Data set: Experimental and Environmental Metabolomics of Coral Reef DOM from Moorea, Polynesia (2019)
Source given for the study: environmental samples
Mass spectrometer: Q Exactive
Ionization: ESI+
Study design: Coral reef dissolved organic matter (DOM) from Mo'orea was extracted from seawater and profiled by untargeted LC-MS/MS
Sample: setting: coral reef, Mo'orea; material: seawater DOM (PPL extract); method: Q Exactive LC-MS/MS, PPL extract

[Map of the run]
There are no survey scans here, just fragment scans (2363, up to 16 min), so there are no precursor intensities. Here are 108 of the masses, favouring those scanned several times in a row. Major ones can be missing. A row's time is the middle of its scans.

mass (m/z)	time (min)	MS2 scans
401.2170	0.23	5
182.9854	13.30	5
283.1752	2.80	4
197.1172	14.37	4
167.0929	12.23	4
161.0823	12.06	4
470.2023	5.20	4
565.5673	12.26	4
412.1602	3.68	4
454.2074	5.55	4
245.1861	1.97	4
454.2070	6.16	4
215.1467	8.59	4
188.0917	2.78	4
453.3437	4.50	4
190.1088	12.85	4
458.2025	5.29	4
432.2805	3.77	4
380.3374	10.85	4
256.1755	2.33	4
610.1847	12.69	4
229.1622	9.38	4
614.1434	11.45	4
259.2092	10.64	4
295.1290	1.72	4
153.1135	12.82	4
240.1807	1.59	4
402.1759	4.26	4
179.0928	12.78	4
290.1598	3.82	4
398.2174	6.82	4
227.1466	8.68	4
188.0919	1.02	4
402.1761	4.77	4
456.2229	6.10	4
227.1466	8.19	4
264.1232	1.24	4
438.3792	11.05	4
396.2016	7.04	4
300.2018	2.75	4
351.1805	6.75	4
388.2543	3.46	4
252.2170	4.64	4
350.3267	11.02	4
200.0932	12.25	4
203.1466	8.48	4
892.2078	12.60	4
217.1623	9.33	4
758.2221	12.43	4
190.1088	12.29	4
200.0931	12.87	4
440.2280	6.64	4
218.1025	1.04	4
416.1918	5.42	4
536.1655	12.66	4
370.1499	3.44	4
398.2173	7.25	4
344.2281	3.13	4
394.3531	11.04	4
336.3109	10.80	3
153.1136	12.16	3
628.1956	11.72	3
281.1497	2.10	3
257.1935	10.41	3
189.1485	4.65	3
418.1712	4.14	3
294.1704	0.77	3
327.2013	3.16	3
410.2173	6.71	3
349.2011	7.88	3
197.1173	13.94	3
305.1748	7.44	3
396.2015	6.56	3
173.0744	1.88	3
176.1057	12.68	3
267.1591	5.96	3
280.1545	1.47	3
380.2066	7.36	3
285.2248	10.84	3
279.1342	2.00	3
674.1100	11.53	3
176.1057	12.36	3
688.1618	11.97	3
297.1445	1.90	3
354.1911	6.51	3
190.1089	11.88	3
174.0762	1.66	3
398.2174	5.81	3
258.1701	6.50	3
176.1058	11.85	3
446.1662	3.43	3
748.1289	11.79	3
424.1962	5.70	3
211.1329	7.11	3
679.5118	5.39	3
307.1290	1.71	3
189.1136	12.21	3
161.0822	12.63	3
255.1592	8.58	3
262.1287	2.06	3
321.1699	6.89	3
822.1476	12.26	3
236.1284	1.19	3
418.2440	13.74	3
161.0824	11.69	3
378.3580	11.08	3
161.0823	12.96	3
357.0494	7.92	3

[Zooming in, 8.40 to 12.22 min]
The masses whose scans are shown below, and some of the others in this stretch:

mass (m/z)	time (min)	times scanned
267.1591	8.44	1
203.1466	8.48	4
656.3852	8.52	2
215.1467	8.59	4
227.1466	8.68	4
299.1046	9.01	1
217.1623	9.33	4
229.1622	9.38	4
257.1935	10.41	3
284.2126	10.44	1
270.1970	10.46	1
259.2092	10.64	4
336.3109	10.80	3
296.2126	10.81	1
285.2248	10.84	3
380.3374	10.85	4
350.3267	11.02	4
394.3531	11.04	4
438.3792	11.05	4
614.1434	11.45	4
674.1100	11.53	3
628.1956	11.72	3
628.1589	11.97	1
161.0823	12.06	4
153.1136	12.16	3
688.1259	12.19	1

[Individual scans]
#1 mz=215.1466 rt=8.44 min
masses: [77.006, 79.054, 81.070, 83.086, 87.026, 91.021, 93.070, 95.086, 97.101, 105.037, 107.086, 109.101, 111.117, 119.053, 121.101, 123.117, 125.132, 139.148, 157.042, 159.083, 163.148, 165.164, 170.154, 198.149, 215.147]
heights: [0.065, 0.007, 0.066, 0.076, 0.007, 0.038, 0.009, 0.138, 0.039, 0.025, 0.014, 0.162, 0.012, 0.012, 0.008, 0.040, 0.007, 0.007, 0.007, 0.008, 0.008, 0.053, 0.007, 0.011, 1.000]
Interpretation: Ion C12H23OS+, likely [M+H]+ of C12H22OS; structure open.
Annotated peaks:
m/z 77.006 C2H5OS+
m/z 79.054 C6H7+
m/z 81.070 C6H9+
m/z 83.086 C6H11+
m/z 87.026 C4H7S+
m/z 91.021 C3H7OS+
m/z 93.070 C7H9+
m/z 95.086 C7H11+
m/z 97.101 C7H13+
m/z 105.037 C4H9OS+
m/z 107.086 C8H11+
m/z 109.101 C8H13+
m/z 111.117 C8H15+
m/z 119.053 C5H11OS+ (loss of C7H12)
m/z 121.101 C9H13+
m/z 123.117 C9H15+ (loss of C3H8OS)
m/z 125.132 C9H17+ (loss of C3H6OS)
m/z 139.148 C10H19+ (loss of C2H4OS)
m/z 163.148 C12H19+
m/z 165.164 C12H21+ (loss of H2OS)
m/z 215.147 precursor

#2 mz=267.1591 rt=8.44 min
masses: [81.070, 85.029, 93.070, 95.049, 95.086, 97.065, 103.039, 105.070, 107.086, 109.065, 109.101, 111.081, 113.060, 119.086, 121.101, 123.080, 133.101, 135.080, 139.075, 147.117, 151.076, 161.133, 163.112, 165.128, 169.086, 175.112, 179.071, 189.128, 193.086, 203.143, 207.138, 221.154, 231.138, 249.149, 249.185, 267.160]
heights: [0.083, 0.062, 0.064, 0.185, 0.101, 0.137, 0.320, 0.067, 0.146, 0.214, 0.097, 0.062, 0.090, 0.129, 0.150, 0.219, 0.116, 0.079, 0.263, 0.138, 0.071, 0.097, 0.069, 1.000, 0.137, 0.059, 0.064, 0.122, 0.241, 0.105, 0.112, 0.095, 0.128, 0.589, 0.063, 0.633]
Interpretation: The ion is C15H23O4+.
Annotated peaks:
m/z 81.070 C6H9+
m/z 85.029 C4H5O2+
m/z 93.070 C7H9+
m/z 95.049 C6H7O+
m/z 95.086 C7H11+
m/z 97.065 C6H9O+
m/z 103.039 C4H7O3+
m/z 105.070 C8H9+
m/z 107.086 C8H11+
m/z 109.065 C7H9O+
m/z 109.101 C8H13+
m/z 111.081 C7H11O+
m/z 113.060 C6H9O2+
m/z 119.086 C9H11+
m/z 121.101 C9H13+
m/z 123.080 C8H11O+
m/z 133.101 C10H13+
m/z 135.080 C9H11O+
m/z 139.075 C8H11O2+
m/z 147.117 C11H15+
m/z 151.076 C9H11O2+
m/z 161.133 C12H17+
m/z 163.112 C11H15O+
m/z 165.128 C11H17O+
m/z 169.086 C9H13O3+ (loss of C6H10O)
m/z 175.112 C12H15O+ (loss of C3H8O3)
m/z 179.071 C10H11O3+ (loss of C5H12O)
m/z 189.128 C13H17O+ (loss of C2H6O3)
m/z 193.086 C11H13O3+ (loss of C4H10O)
m/z 203.143 C14H19O+ (loss of CH2O2 + H2O)
m/z 207.138 C13H19O2+ (loss of C2H4O2)
m/z 221.154 C14H21O2+ (loss of CH2O2)
m/z 231.138 C15H19O2+ (loss of 2 H2O)
m/z 249.149 C15H21O3+ (loss of H2O)
m/z 267.160 precursor

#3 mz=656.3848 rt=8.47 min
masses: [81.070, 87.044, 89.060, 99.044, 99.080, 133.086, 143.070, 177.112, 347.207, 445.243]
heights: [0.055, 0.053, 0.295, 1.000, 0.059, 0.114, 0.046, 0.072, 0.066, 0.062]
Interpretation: Ion C30H58NO14+, likely [M+NH4]+ of C30H54O14; structure open. Class: Carboxylic acids and derivatives.
Annotated peaks:
m/z 81.070 C6H9+
m/z 87.044 C4H7O2+
m/z 89.060 C4H9O2+
m/z 99.044 C5H7O2+
m/z 99.080 C6H11O+
m/z 133.086 C6H13O3+
m/z 143.070 C7H11O3+
m/z 177.112 C8H17O4+
m/z 347.207 C17H31O7+

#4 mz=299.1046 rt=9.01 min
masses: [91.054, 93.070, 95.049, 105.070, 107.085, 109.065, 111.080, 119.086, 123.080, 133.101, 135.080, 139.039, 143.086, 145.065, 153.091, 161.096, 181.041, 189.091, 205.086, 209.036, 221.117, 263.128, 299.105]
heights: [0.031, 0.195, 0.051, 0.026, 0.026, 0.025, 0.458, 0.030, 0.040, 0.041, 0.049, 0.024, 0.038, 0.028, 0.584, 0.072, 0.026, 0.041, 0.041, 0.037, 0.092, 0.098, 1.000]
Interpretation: Ion formula probably C16H20KO3+. This ion alone may not settle the call.
Annotated peaks:
m/z 91.054 C7H7+
m/z 93.070 C7H9+
m/z 95.049 C6H7O+
m/z 105.070 C8H9+
m/z 107.085 C8H11+
m/z 109.065 C7H9O+
m/z 111.080 C7H11O+
m/z 119.086 C9H11+
m/z 123.080 C8H11O+
m/z 133.101 C10H13+
m/z 135.080 C9H11O+
m/z 139.039 C7H7O3+
m/z 143.086 C11H11+
m/z 145.065 C10H9O+
m/z 153.091 C9H13O2+
m/z 161.096 C11H13O+
m/z 181.041 C11H10K+
m/z 189.091 C12H13O2+
m/z 205.086 C12H13O3+ (loss of C4H7K)
m/z 209.036 C12H10KO+ (loss of C4H10O2)
m/z 221.117 C13H17O3+ (loss of C3H3K)
m/z 299.105 precursor

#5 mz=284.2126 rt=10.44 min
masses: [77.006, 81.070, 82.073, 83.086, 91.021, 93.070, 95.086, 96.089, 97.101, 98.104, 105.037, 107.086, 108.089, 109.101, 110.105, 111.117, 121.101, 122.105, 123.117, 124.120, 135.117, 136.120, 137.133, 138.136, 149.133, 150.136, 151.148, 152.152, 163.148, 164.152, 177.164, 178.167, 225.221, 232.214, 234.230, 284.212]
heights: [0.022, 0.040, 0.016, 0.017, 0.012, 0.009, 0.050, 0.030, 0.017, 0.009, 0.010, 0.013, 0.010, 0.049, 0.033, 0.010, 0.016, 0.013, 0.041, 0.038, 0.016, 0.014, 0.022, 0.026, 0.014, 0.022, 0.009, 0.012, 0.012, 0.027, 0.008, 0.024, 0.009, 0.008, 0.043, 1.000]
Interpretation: Low-mass fragments fit 163.148 C12H19+, 151.148 C11H19+, 149.133 C11H17+, 137.133 C10H17+, 135.117 C10H15+, 123.117 C9H15+, 121.101 C9H13+, 111.117 C8H15+, 109.101 C8H13+, 107.086 C8H11+, 97.101 C7H13+, 95.086 C7H11+, 93.070 C7H9+, 83.086 C6H11+, 81.070 C6H9+. No formula scored well. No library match.

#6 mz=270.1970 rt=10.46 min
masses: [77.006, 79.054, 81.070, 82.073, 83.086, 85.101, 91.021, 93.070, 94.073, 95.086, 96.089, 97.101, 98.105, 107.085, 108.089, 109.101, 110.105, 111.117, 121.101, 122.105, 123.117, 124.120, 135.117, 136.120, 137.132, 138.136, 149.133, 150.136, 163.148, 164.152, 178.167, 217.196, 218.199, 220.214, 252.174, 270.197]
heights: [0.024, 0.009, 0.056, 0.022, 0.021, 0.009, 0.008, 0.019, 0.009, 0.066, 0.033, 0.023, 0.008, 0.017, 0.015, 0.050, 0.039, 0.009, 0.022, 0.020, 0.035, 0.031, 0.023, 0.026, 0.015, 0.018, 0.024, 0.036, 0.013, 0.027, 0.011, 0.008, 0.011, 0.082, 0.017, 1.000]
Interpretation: Low-mass fragments fit 163.148 C12H19+, 149.133 C11H17+, 137.132 C10H17+, 135.117 C10H15+, 123.117 C9H15+, 121.101 C9H13+, 111.117 C8H15+, 109.101 C8H13+, 107.085 C8H11+, 97.101 C7H13+, 95.086 C7H11+, 93.070 C7H9+, 85.101 C6H13+, 83.086 C6H11+, 81.070 C6H9+, 79.054 C6H7+. No formula scored well. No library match.

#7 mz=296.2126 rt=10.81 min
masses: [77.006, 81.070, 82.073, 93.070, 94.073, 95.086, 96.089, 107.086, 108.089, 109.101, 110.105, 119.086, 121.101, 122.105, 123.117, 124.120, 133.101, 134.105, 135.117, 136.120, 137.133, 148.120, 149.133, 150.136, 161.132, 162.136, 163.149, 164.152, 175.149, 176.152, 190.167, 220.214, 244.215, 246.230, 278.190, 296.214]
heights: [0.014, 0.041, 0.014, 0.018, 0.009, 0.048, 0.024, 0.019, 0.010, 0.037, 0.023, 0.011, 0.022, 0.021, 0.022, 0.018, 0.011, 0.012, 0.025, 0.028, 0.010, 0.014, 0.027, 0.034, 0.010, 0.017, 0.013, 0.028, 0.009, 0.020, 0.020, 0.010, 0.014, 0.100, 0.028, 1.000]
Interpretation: Low-mass fragments fit 163.149 C12H19+, 161.132 C12H17+, 149.133 C11H17+, 137.133 C10H17+, 135.117 C10H15+, 133.101 C10H13+, 123.117 C9H15+, 121.101 C9H13+, 119.086 C9H11+, 109.101 C8H13+, 107.086 C8H11+, 95.086 C7H11+, 93.070 C7H9+, 81.070 C6H9+. No formula scored well. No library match.

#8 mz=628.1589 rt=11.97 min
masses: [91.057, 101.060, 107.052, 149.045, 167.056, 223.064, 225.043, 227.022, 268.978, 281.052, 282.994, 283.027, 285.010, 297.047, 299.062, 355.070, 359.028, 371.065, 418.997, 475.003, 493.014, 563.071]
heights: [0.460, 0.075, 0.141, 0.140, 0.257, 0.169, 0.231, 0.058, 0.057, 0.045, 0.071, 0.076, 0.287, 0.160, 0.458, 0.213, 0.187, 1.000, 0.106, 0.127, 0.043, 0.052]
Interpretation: Likely siloxane background ion.

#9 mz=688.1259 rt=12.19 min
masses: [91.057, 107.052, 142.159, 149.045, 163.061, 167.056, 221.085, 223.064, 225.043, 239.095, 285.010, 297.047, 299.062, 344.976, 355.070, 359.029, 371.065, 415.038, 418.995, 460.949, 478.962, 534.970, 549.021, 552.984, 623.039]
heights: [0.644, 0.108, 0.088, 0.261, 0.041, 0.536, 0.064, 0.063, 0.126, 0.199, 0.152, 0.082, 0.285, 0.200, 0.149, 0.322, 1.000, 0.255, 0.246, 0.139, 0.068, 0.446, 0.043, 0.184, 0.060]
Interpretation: Likely siloxane background ion.

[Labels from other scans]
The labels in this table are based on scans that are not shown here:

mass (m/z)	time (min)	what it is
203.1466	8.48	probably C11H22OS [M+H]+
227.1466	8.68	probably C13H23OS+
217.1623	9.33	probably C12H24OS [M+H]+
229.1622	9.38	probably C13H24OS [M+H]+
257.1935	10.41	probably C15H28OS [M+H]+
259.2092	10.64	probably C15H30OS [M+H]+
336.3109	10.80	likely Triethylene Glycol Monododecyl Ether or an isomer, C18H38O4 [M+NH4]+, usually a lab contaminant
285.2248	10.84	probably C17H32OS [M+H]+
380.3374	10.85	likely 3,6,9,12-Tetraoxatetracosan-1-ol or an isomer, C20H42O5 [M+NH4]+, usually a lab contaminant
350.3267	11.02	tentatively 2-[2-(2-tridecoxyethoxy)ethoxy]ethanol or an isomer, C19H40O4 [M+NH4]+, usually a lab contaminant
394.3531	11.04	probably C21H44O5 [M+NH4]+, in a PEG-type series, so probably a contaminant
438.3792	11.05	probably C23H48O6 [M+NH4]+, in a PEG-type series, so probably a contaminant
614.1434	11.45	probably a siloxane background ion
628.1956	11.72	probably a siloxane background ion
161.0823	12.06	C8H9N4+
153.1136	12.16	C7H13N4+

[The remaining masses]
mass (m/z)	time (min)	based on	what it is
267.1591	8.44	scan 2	C15H23O4+
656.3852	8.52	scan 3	probably C30H54O14 [M+NH4]+
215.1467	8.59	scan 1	probably C12H22OS [M+H]+
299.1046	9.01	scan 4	tentatively C16H20KO3+
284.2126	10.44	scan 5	unassigned
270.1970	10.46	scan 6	unassigned
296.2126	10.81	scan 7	unassigned
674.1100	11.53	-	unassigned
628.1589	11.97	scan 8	probably a siloxane background ion
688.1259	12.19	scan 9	probably a siloxane background ion